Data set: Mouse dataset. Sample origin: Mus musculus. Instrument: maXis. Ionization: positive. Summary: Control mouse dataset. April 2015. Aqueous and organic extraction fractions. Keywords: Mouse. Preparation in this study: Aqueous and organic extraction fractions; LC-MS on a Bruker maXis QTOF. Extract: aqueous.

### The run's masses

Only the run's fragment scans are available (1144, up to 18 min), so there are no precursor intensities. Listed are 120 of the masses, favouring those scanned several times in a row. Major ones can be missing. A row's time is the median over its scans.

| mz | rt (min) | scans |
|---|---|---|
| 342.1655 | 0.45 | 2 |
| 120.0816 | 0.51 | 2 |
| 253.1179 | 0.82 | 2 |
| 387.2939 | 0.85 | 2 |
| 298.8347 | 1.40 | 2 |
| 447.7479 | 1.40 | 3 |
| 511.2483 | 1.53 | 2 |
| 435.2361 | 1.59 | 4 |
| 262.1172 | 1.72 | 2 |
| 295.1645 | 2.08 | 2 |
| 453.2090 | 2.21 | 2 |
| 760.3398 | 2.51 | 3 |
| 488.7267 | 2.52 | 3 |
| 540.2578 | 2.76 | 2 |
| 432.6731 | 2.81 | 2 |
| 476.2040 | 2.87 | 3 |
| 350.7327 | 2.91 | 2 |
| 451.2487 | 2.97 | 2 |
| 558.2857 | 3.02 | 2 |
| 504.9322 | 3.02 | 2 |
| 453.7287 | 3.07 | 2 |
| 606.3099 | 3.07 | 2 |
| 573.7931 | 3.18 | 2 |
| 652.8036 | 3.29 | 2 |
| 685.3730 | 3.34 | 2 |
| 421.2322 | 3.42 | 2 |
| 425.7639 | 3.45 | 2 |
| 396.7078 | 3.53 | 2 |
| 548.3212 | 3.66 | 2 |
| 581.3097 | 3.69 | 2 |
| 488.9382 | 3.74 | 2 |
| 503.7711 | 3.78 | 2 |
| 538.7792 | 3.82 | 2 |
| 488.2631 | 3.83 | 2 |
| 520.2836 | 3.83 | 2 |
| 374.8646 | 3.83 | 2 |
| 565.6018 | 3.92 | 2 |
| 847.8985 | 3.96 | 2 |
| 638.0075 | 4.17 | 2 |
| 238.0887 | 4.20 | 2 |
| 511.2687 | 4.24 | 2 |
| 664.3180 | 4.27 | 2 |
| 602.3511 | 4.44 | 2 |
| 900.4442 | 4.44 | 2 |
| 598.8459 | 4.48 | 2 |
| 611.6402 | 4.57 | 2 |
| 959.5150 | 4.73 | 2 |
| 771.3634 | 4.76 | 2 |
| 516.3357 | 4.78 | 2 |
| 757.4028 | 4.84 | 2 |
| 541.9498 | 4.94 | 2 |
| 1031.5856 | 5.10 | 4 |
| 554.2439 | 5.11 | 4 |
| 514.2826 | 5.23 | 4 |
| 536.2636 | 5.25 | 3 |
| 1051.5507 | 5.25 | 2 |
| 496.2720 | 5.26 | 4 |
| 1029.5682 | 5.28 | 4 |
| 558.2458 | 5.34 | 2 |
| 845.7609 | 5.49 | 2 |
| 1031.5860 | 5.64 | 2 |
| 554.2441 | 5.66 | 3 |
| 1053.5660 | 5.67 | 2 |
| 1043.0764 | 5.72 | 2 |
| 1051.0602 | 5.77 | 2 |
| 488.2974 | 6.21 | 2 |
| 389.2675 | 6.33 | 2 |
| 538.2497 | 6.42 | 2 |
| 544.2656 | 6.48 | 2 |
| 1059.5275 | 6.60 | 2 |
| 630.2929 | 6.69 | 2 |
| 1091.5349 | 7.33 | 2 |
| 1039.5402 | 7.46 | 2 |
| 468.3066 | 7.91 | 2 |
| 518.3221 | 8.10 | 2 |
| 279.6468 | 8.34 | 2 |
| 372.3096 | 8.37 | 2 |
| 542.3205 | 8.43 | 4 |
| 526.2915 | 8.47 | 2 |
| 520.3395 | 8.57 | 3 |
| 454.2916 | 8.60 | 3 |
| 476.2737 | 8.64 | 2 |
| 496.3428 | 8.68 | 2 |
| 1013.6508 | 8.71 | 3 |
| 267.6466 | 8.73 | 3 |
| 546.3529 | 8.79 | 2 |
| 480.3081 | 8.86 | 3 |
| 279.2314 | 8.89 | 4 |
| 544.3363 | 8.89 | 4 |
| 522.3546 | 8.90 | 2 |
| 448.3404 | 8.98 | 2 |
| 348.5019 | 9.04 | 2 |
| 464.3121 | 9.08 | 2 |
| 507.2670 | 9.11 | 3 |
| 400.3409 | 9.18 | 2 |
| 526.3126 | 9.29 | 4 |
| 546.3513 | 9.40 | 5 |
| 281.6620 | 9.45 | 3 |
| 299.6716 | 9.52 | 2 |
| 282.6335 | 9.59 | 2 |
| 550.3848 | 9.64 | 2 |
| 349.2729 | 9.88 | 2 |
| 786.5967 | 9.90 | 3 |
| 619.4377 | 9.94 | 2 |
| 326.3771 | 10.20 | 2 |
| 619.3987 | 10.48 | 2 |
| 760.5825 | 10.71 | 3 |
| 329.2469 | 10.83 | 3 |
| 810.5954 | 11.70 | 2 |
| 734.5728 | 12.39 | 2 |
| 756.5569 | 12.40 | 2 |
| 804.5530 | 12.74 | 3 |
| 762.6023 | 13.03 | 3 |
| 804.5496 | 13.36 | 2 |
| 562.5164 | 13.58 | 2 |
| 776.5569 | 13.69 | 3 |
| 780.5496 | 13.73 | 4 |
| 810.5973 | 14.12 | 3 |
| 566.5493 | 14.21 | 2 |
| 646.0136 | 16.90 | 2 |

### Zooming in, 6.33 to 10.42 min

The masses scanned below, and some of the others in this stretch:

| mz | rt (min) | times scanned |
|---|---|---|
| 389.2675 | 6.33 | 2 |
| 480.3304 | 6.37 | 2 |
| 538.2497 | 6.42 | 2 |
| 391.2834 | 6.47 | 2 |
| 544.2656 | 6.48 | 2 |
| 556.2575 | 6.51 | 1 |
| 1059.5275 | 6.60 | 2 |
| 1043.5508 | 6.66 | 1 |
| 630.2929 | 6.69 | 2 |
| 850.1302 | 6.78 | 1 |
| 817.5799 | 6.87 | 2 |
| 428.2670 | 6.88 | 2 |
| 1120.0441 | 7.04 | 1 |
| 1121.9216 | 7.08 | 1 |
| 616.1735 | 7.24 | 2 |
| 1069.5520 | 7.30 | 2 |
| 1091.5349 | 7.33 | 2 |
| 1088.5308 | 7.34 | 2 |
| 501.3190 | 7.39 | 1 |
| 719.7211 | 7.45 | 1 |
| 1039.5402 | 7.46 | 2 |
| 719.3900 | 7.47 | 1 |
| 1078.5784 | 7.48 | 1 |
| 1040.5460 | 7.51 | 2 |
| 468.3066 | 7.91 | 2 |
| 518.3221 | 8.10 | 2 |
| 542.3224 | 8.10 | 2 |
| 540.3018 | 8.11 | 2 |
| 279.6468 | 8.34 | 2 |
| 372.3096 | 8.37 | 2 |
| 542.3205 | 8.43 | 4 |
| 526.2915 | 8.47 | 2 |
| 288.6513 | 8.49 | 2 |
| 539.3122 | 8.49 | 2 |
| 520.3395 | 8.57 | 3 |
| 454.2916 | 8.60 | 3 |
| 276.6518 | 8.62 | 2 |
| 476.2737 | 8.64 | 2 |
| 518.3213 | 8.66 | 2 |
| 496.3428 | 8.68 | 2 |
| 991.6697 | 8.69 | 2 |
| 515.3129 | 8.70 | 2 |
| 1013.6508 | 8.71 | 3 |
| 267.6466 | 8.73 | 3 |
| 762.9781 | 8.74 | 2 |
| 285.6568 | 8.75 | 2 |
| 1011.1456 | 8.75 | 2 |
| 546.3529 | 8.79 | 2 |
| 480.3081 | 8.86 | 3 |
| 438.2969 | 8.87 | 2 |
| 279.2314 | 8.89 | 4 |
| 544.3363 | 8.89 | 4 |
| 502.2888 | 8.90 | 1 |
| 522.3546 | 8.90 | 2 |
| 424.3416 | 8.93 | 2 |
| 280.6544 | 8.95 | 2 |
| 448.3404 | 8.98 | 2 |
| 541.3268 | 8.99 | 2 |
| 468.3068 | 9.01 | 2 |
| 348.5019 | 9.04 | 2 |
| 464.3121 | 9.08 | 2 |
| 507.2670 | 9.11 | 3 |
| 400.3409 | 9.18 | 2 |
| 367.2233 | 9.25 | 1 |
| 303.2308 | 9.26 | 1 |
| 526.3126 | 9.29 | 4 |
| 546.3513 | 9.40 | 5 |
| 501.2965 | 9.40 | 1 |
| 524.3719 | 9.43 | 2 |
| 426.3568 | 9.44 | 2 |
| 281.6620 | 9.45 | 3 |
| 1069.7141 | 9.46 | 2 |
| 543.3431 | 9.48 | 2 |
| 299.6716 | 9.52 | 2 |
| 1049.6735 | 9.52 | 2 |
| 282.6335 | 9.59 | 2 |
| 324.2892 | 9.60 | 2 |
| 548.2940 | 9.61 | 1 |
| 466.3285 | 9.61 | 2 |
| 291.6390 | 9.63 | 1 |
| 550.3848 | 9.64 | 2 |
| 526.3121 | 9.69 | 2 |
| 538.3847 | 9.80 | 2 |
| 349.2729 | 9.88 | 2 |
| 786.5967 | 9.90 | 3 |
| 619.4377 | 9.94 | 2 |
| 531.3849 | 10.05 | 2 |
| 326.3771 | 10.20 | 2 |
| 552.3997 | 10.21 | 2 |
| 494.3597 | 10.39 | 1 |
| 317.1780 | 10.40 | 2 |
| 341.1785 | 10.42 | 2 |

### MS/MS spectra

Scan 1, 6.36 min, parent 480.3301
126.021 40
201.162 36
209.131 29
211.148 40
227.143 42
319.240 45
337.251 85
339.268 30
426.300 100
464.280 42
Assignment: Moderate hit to Ala-CA, CC(NC(=O)CCC(C)C1CCC2C3C(O)CC4CC(O)CCC4(C)C3CC(O)C12C)C(=O)O; C27H45NO6 as [M+H]+. The formula is firmer than the structure.
Peak formulas, by exact mass: m/z 201.162 C15H21+ | m/z 209.131 C16H17+ | m/z 211.148 C16H19+ | m/z 227.143 C16H19O+ | m/z 319.240 C24H31+ | m/z 337.251 C24H33O+ | m/z 426.300 C27H40NO3+ (3 H2O lost)

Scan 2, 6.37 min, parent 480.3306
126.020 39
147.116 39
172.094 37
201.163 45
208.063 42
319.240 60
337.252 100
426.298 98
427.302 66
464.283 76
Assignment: Likely Ala-CA, CC(NC(=O)CCC(C)C1CCC2C3C(O)CC4CC(O)CCC4(C)C3CC(O)C12C)C(=O)O or a close isomer (C27H45NO6, [M+H]+). Confidence 0.78. Likely class: Steroids and steroid derivatives.
Possible structures for C27H45NO6 [M+H]+ (probability): Ala-CA, CC(NC(=O)CCC(C)C1CCC2C3C(O)CC4CC(O)CCC4(C)C3CC(O)C12C)C(=O)O (0.06) | CC(CCC(=O)NCCC(=O)O)C1CCC2C3C(O)CC4CC(O)CCC4(C)C3CC(O)C12C (0.04) | none of these (0.90)
Peak formulas, by exact mass: m/z 147.116 C11H15+ | m/z 201.163 C15H21+ | m/z 319.240 C24H31+ | m/z 337.252 C24H33O+ | m/z 426.298 C27H40NO3+ (3 H2O lost) | m/z 427.302 C24H43O6+ (C3H3N lost)

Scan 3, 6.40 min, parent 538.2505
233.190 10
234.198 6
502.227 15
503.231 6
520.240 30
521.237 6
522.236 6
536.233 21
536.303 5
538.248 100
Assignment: Mass differences fit H2O to 520.240, 2 H2O to 502.227. No confident formula. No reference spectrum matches.

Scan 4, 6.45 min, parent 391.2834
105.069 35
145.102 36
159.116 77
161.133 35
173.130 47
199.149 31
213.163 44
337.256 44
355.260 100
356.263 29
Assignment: C24H39O4+; most likely C24H38O4 as [M+H]+. No structure assigned. Confidence 0.77. Likely class: Steroids and steroid derivatives.
Possible structures (probability): CC(CCC(=O)O)C1CCC2C3CC(=O)C4CC(O)CCC4(C)C3CCC12C as [M+H]+ (0.16) | 3beta,7beta-Dihydroxychol-5-en-24-oic Acid, CC(CCC(=O)O)C1CCC2C3C(O)C=C4CC(O)CCC4(C)C3CCC12C as [M+H]+ (0.06) | Muricholic acid, CC(CCC(=O)O)C1CCC2C3C(O)C(O)C4CC(O)CCC4(C)C3CCC12C as [M+H-H2O]+ (0.04) | 12alpha-hydroxy-3-oxo-5beta-cholan-24-oate, CC(CCC(=O)O)C1CCC2C3CCC4CC(=O)CCC4(C)C3CC(O)C12C as [M+H]+ (0.04) | none of these (0.70)
Peak formulas, by exact mass: m/z 105.069 C8H9+ | m/z 145.102 C11H13+ | m/z 159.116 C12H15+ | m/z 161.133 C12H17+ | m/z 213.163 C16H21+ | m/z 355.260 C24H35O2+ (2 H2O lost)

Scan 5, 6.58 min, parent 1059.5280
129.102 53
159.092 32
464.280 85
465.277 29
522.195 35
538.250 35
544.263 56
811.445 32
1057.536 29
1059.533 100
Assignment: Ion formula probably C52H89KN2NaO12S2+. Another ion of the same compound would help confirm this. Confidence 0.67.
Peak formulas, by exact mass: m/z 159.092 C10H11N2+ | m/z 1059.533 precursor

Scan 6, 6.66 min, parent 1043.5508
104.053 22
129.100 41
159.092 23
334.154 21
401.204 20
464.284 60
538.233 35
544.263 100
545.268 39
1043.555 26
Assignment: No confident formula. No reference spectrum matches.

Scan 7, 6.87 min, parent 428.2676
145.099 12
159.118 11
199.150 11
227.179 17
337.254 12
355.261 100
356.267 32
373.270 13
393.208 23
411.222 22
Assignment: No confident formula. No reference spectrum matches.

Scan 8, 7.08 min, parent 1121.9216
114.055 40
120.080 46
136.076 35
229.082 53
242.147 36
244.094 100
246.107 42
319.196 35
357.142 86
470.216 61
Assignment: Low-mass fragments fit 114.055 C5H8NO2+. No confident formula. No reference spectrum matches.

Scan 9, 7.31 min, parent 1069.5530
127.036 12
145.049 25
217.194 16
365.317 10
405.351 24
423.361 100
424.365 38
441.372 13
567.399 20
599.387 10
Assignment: Likely Soyasaponin bg, CC1=C(O)C(=O)CC(OC2CC(C)(C)CC3C4=CCC5C6(C)CCC(OC7OC(C(=O)O)C(O)C(O)C7OC7OC(CO)C(O)C(O)C7OC7OC(C)C(O)C(O)C7O)C(C)(CO)C6CCC5(C)C4(C)CCC23C)O1 or a close isomer (C54H84O21, [M+H]+). Confidence 0.71.
Peak formulas, by exact mass: m/z 145.049 C6H9O4+ | m/z 217.194 C16H25+ | m/z 365.317 C27H41+ | m/z 405.351 C30H45+ | m/z 423.361 C30H47O+ | m/z 441.372 C30H49O2+ | m/z 599.387 C36H55O7+

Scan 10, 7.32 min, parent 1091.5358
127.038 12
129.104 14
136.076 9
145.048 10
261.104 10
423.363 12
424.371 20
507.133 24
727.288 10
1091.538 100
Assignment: Comes out with scan 9, and the two masses fit one molecule, C54H84O21, as [M+H]+ there and [M+Na]+ here. From this scan alone: Low-mass fragments fit 136.076 C8H10NO+. Often a marker: 136.076 (tyrosine immonium); isomers are possible. No confident formula. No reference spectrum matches.

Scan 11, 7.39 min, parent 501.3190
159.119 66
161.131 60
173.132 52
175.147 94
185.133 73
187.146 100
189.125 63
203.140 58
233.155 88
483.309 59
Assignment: Composition C30H45O6+; not identified further. Confidence 1.00.
Peak formulas, by exact mass: m/z 161.131 C12H17+ | m/z 173.132 C13H17+ | m/z 175.147 C13H19+ | m/z 185.133 C14H17+ | m/z 187.146 C14H19+ | m/z 483.309 C30H43O5+ (H2O lost)

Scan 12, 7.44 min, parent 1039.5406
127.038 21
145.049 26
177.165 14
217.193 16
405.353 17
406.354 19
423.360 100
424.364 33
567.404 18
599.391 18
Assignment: Likely 3-Rha(1-2)Ara(1-2)GluA-22-DDMP Soyasaponenol B (NMR), CC1=C(O)C(=O)CC(OC2CC(C)(C)CC3C4=CCC5C6(C)CCC(OC7OC(C(=O)O)C(O)C(O)C7OC7OCC(O)C(O)C7OC7OC(C)C(O)C(O)C7O)C(C)(CO)C6CCC5(C)C4(C)CCC23C)O1 or a close isomer (C53H82O20, [M+H]+). Confidence 0.76. Likely class: Organooxygen compounds.
Peak formulas, by exact mass: m/z 127.038 C6H7O3+ | m/z 145.049 C6H9O4+ | m/z 217.193 C16H25+ | m/z 423.360 C30H47O+ | m/z 599.391 C36H55O7+

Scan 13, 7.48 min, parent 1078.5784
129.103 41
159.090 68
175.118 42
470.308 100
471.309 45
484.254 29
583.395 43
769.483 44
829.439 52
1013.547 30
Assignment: No confident formula. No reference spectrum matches.

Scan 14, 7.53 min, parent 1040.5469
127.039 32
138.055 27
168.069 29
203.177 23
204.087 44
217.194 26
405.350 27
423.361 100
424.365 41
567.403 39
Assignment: [M+H]+ of C53H82O20; a weak lead is 3-Rha(1-2)Ara(1-2)GluA-22-DDMP Soyasaponenol B (NMR), CC1=C(O)C(=O)CC(OC2CC(C)(C)CC3C4=CCC5C6(C)CCC(OC7OC(C(=O)O)C(O)C(O)C7OC7OCC(O)C(O)C7OC7OC(C)C(O)C(O)C7O)C(C)(CO)C6CCC5(C)C4(C)CCC23C)O1 or something close to it. What was isolated is the M+1 isotope of that ion. Confidence 0.61.

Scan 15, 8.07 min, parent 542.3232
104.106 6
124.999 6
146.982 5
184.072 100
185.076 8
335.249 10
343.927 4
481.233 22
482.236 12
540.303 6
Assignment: A weak lead: LPC 20:5, C28H48NO7P, [M+H]+. Confidence 0.65.
Peak formulas, by exact mass: m/z 104.106 C5H14NO+ | m/z 124.999 C2H6O4P+ | m/z 184.072 C5H15NO4P+

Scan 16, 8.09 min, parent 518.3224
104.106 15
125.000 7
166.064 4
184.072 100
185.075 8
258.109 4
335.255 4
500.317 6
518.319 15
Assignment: C26H49NO7P+; most likely C26H48NO7P as [M+H]+. No structure assigned. Confidence 0.86. Likely class: Glycerophospholipids.
Peak formulas, by exact mass: m/z 104.106 C5H14NO+ | m/z 125.000 C2H6O4P+ | m/z 184.072 C5H15NO4P+ | m/z 518.319 precursor

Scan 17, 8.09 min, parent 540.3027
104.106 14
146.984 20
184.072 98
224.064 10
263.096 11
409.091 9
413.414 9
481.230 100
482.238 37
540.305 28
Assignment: Comes out with scan 16, and together they fit one molecule, C26H48NO7P, as [M+H]+ there and [M+Na]+ here. The ion is then C26H48NNaO7P+.
Peak formulas, by exact mass: m/z 104.106 C5H14NO+ | m/z 146.984 C4H4O4P+ | m/z 224.064 C5H16NNaO5P+ | m/z 481.230 C23H39NaO7P+ (C3H9N lost) | m/z 540.305 precursor

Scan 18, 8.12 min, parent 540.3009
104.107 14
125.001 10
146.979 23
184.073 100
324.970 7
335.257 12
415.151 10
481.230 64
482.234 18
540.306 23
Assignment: Comes out with scan 16, and the two masses fit one molecule, C26H48NO7P, as [M+H]+ there and [M+Na]+ here. The ion is then C26H48NNaO7P+.
Peak formulas, by exact mass: m/z 104.107 C5H14NO+ | m/z 481.230 C23H39NaO7P+ (C3H9N lost) | m/z 540.306 precursor

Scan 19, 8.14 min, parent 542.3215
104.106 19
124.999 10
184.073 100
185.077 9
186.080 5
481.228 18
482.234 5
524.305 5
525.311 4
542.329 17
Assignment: A weak lead: LPC 20:5, C28H48NO7P, [M+H]+. Confidence 0.66.
Peak formulas, by exact mass: m/z 104.106 C5H14NO+ | m/z 124.999 C2H6O4P+

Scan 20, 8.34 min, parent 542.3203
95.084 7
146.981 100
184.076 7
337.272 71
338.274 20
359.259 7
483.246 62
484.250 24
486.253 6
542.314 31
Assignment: C26H50NNaO7P+; most likely C26H50NO7P as [M+Na]+. No structure assigned. Confidence 0.96. Likely class: Glycerophospholipids.
Peak formulas, by exact mass: m/z 146.981 C2H5NaO4P+ | m/z 184.076 C12H10NO+ | m/z 359.259 C23H35O3+ | m/z 483.246 C23H41NaO7P+ (C3H9N lost) | m/z 542.314 precursor

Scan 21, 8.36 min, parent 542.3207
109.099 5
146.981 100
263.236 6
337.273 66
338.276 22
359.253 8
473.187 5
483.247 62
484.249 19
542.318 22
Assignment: C26H50NNaO7P+; most likely C26H50NO7P as [M+Na]+. No structure assigned. Confidence 0.97. Likely class: Glycerophospholipids.
Peak formulas, by exact mass: m/z 146.981 C2H5NaO4P+ | m/z 359.253 C21H36NaO3+ | m/z 483.247 C23H41NaO7P+ (C3H9N lost) | m/z 542.318 precursor

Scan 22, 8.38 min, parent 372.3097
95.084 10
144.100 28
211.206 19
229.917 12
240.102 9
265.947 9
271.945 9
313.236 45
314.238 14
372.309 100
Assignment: Composition C21H42NO4+; not identified further.

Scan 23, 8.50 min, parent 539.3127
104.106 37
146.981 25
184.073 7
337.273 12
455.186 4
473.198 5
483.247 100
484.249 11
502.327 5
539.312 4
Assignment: Mass differences fit C4H8 to 483.247. Low-mass fragments fit 104.106 C5H14NO+. Often a marker: 104.106 (choline); isomers are possible. No confident formula. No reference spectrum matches.

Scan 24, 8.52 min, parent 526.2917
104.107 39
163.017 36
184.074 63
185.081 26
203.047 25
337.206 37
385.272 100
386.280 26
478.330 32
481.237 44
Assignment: Ion formula probably C27H45NO7P+. Confidence 0.59. Likely class: Glycerophospholipids.
Peak formulas, by exact mass: m/z 104.107 C5H14NO+ | m/z 185.081 C9H13O4+ | m/z 385.272 C25H37O3+ | m/z 386.280 C21H41NO3P+ | m/z 481.237 C25H38O7P+ (C2H7N lost)

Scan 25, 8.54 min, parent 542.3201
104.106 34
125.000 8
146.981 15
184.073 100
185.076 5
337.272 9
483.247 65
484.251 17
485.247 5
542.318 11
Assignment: Composition C26H50NNaO7P+; not identified further. Confidence 0.97. Likely class: Glycerophospholipids.
Peak formulas, by exact mass: m/z 104.106 C5H14NO+ | m/z 146.981 C2H5NaO4P+ | m/z 483.247 C23H41NaO7P+ (C3H9N lost) | m/z 542.318 precursor

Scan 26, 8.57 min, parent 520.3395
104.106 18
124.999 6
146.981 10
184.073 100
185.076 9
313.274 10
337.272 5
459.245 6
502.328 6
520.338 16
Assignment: A weak lead: LPC 18:2, C26H50NO7P, [M+H]+. Confidence 0.54.
Peak formulas, by exact mass: m/z 104.106 C5H14NO+ | m/z 124.999 C2H6O4P+ | m/z 313.274 C19H37O3+ | m/z 337.272 C21H37O3+ | m/z 502.328 C26H49NO6P+ (H2O lost) | m/z 520.338 precursor

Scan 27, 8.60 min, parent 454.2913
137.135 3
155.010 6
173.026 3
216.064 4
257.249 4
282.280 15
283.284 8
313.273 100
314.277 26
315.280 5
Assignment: Lipid: LPE 16:0 (C21H44NO7P, [M+H]+).
Peak formulas, by exact mass: m/z 155.010 C3H8O5P+ | m/z 282.280 C18H36NO+ | m/z 313.273 C19H37O3+

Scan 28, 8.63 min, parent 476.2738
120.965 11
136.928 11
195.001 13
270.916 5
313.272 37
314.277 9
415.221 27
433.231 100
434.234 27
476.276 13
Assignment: Comes out with scan 27, and together they fit one molecule, C21H44NO7P, as [M+H]+ there and [M+Na]+ here. A weak lead: LPE 16:0, C21H44NO7P, [M+Na]+. Confidence 0.58.
Peak formulas, by exact mass: m/z 195.001 C3H9NaO6P+ | m/z 313.272 C19H37O3+ | m/z 415.221 C19H37NaO6P+ (C2H7NO lost) | m/z 433.231 C19H39NaO7P+ (C2H5N lost) | m/z 476.276 precursor

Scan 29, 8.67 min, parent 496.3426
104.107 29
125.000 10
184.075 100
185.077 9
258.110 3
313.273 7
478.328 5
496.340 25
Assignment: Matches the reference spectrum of LPC 16:0: C24H50NO7P, ion [M+H]+. Class: lysophosphatidylcholine.
Peak formulas, by exact mass: m/z 104.107 C5H14NO+ | m/z 125.000 C2H6O4P+ | m/z 184.075 C12H10NO+ | m/z 313.273 C19H37O3+ | m/z 478.328 C24H49NO6P+ (H2O lost) | m/z 496.340 precursor

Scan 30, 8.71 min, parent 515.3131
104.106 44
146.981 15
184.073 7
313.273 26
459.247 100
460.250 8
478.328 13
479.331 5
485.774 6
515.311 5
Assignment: Mass differences fit C4H8 to 459.247. Low-mass fragments fit 104.106 C5H14NO+. Often a marker: 104.106 (choline); isomers are possible. No confident formula. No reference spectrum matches.

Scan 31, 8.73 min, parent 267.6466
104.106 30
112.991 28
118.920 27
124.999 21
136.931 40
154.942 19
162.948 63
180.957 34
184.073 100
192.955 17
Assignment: Likely inorganic or metal-containing ion. A better scan would help confirm this. Confidence 0.70.

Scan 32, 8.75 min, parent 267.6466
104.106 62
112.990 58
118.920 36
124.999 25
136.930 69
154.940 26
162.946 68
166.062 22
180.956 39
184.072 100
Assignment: Likely inorganic or metal-containing ion. A better scan would help confirm this. Confidence 0.70.

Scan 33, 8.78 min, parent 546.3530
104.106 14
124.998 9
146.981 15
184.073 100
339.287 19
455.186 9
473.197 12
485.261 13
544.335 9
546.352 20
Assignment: C28H53NO7P+; most likely C28H52NO7P as [M+H]+. No structure assigned. Confidence 0.86. Likely class: Glycerophospholipids.
Peak formulas, by exact mass: m/z 104.106 C5H14NO+ | m/z 184.073 C5H15NO4P+ | m/z 339.287 C21H39O3+ | m/z 546.352 precursor

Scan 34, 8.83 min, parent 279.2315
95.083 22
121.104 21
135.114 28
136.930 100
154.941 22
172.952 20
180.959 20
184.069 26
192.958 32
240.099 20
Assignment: Ion formula probably C18H31O2+. Much of the strong signal is not assigned to this ion.

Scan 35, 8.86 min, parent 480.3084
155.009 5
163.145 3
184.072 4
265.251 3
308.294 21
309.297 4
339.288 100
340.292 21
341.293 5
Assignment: Lipid: LPE 18:1 (C23H46NO7P, [M+H]+).
Peak formulas, by exact mass: m/z 155.009 C3H8O5P+ | m/z 308.294 C20H38NO+ | m/z 339.288 C21H39O3+

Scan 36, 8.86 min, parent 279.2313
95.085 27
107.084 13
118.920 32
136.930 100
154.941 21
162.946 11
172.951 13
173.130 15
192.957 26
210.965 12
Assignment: Composition C18H31O2+; not identified further. Much of the strong signal is not assigned to this ion.

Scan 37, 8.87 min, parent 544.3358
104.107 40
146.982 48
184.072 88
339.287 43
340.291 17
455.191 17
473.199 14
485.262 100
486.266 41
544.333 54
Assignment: C26H52NNaO7P+; most likely C26H52NO7P as [M+Na]+. No structure assigned. Confidence 0.92. Likely class: Glycerophospholipids.
Peak formulas, by exact mass: m/z 104.107 C5H14NO+ | m/z 485.262 C23H43NaO7P+ (C3H9N lost) | m/z 544.333 precursor

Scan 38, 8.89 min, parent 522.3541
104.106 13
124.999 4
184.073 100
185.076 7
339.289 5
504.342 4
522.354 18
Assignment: Appears at about the same time as scan 37, and the two masses fit one molecule, C26H52NO7P, as [M+Na]+ there and [M+H]+ here. Level 3: LPC 18:1 | C26H52NO7P | [M+H]+.
Peak formulas, by exact mass: m/z 104.106 C5H14NO+ | m/z 124.999 C2H6O4P+ | m/z 184.073 C5H15NO4P+ | m/z 339.289 C21H39O3+ | m/z 504.342 C26H51NO6P+ (H2O lost) | m/z 522.354 precursor

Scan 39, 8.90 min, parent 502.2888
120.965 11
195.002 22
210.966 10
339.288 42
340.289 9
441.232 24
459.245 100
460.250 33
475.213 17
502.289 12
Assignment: Comes out with scan 35, and the two masses fit one molecule, C23H46NO7P, as [M+H]+ there and [M+Na]+ here. C23H46NO7P, [M+Na]+: LPE 18:1 or an isomer (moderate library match). Belongs to lysophosphatidylethanolamine.
Peak formulas, by exact mass: m/z 195.002 C3H9NaO6P+ | m/z 459.245 C21H41NaO7P+ (C2H5N lost) | m/z 502.289 precursor

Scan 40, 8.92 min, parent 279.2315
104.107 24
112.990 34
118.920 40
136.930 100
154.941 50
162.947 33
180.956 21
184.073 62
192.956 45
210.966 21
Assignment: No confident formula. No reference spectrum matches.

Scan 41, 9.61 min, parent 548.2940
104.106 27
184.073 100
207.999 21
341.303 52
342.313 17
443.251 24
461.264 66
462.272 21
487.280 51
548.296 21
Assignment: Composition C24H48NNaO9P+; not identified further. Confidence 1.00. Likely class: Glycerophospholipids.
Peak formulas, by exact mass: m/z 104.106 C5H14NO+ | m/z 341.303 C21H41O3+ | m/z 342.313 C22H41NNa+ | m/z 487.280 C23H45NaO7P+ (CH3NO2 lost) | m/z 548.296 precursor

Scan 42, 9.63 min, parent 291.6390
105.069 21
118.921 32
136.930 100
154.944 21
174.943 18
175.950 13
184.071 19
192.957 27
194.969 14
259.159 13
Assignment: No confident formula. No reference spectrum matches.

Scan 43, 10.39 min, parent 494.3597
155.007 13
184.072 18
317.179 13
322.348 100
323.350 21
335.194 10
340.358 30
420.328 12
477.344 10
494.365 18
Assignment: Composition C25H53NO6P+; not identified further. Confidence 0.98. Likely class: Glycerophospholipids.
Peak formulas, by exact mass: m/z 184.072 C5H15NO4P+ | m/z 322.348 C22H44N+ | m/z 335.194 C16H32O5P+ | m/z 340.358 C22H46NO+

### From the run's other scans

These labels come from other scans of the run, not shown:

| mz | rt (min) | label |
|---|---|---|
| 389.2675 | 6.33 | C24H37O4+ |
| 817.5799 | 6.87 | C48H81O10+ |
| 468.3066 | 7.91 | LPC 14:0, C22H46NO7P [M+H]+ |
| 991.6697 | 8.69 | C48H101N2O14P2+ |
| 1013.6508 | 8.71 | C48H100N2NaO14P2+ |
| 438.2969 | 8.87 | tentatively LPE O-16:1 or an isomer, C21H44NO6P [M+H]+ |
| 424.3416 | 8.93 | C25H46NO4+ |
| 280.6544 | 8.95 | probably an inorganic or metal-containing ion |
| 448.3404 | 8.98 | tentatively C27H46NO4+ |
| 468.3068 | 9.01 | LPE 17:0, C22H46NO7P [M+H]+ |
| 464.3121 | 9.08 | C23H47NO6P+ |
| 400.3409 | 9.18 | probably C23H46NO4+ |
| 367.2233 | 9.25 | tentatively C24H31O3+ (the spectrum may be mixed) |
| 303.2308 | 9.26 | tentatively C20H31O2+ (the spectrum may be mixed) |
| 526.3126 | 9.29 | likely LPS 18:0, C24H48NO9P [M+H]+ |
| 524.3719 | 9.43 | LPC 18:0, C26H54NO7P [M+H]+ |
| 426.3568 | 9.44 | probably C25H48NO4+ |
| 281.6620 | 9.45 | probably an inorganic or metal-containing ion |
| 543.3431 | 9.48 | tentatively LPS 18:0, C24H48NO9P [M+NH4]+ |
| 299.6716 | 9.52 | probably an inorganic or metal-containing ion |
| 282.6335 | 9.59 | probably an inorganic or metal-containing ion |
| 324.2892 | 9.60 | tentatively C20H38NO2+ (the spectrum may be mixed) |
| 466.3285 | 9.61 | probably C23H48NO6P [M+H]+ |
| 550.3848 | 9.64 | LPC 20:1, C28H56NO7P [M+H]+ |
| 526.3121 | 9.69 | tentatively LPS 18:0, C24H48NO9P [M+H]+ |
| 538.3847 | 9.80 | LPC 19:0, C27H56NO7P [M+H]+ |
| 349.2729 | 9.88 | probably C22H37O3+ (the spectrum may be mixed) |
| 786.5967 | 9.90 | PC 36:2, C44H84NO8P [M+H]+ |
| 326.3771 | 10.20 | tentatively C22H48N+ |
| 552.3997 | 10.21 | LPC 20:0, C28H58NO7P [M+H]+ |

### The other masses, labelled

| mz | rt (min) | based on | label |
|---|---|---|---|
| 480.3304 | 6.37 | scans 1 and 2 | likely Ala-CA or an isomer, C27H45NO6 [M+H]+ |
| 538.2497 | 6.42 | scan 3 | not assigned |
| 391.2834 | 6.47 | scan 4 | probably C24H38O4 [M+H]+ |
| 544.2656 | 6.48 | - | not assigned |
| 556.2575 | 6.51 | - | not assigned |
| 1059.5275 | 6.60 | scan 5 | tentatively C52H89KN2NaO12S2+ |
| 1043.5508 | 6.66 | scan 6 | not assigned |
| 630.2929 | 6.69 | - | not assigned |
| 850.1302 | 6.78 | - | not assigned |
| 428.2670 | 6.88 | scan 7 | not assigned |
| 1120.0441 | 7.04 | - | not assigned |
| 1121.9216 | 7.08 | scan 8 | not assigned |
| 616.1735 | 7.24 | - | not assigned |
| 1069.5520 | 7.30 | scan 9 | likely Soyasaponin bg or an isomer, C54H84O21 [M+H]+ |
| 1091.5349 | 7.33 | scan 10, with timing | probably [M+Na]+ of the molecule that gives 1069.5520 (likely Soyasaponin bg or an isomer) |
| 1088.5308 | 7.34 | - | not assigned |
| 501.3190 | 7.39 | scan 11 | C30H45O6+ |
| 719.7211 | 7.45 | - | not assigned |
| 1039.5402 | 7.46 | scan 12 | likely 3-Rha(1-2)Ara(1-2)GluA-22-DDMP Soyasaponenol B (NMR) or an isomer, C53H82O20 [M+H]+ |
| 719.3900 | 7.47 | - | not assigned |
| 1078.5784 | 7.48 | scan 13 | not assigned |
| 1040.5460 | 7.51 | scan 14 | perhaps an isotope peak of C53H83O20+ |
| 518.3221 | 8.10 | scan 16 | probably C26H48NO7P [M+H]+ |
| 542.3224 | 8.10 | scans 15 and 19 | tentatively LPC 20:5, C28H48NO7P [M+H]+ |
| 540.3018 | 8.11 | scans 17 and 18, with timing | probably [M+Na]+ of the molecule that gives 518.3221 (C26H48NO7P) |
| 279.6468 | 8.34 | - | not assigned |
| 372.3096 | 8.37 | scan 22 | probably C21H42NO4+ |
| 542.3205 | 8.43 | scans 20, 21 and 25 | probably C26H50NO7P [M+Na]+ |
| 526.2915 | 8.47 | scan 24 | tentatively C27H45NO7P+ |
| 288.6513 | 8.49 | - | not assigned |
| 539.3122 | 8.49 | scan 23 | not assigned |
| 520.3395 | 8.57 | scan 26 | tentatively LPC 18:2, C26H50NO7P [M+H]+ |
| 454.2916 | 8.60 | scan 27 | LPE 16:0, C21H44NO7P [M+H]+ |
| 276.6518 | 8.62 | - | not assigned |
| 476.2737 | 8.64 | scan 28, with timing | probably [M+Na]+ of the molecule that gives 454.2916 (LPE 16:0) |
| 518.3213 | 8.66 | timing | probably [M+Na]+ of the molecule that gives 496.3428 (putatively LPC 16:0) |
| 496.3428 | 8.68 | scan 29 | putatively LPC 16:0, C24H50NO7P [M+H]+ |
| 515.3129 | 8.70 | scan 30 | not assigned |
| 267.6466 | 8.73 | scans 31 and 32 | probably an inorganic or metal-containing ion |
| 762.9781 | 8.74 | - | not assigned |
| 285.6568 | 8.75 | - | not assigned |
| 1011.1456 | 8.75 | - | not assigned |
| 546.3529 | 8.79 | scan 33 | probably C28H52NO7P [M+H]+ |
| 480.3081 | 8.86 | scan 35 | LPE 18:1, C23H46NO7P [M+H]+ |
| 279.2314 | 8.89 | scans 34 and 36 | tentatively C18H31O2+ (the spectrum may be mixed) |
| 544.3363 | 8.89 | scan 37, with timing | probably [M+Na]+ of the molecule that gives 522.3546 (LPC 18:1) |
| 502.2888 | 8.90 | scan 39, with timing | probably [M+Na]+ of the molecule that gives 480.3081 (LPE 18:1) |
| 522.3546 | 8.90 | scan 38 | LPC 18:1, C26H52NO7P [M+H]+ |
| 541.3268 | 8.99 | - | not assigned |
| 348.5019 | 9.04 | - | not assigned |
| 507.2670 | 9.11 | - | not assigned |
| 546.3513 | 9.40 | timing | probably [M+Na]+ of the molecule that gives 524.3719 (LPC 18:0) |
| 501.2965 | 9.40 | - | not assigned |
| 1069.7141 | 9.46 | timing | probably [2M+Na]+ of the molecule that gives 524.3719 (LPC 18:0) |
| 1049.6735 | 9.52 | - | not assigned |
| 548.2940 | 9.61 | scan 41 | C24H48NNaO9P+ |
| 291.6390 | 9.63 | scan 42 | not assigned |
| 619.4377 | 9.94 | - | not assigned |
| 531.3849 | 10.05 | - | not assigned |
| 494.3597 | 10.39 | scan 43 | C25H53NO6P+ |
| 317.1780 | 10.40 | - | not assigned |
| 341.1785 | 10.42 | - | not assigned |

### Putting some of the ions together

- At 7.30 min, 2 masses probably come from one molecule, likely Soyasaponin bg or an isomer (C54H84O21): 1069.5520 [M+H]+ and 1091.5349 [M+Na]+.
- At 8.10 min, 2 masses probably come from one molecule, C26H48NO7P: 518.3221 [M+H]+ and 540.3018 [M+Na]+.
- At 8.60 min, 2 masses probably come from one molecule, LPE 16:0 (C21H44NO7P): 454.2916 [M+H]+ and 476.2737 [M+Na]+.
- At 8.68 min, 2 masses probably come from one molecule, putatively LPC 16:0 (C24H50NO7P): 496.3428 [M+H]+ and 518.3213 [M+Na]+.
- At 8.86 min, 2 masses probably come from one molecule, LPE 18:1 (C23H46NO7P): 480.3081 [M+H]+ and 502.2888 [M+Na]+.
- At 8.90 min, 2 masses probably come from one molecule, LPC 18:1 (C26H52NO7P): 522.3546 [M+H]+ and 544.3363 [M+Na]+.
- At 9.43 min, 3 masses probably come from one molecule, LPC 18:0 (C26H54NO7P): 524.3719 [M+H]+, 546.3513 [M+Na]+ and 1069.7141 [2M+Na]+.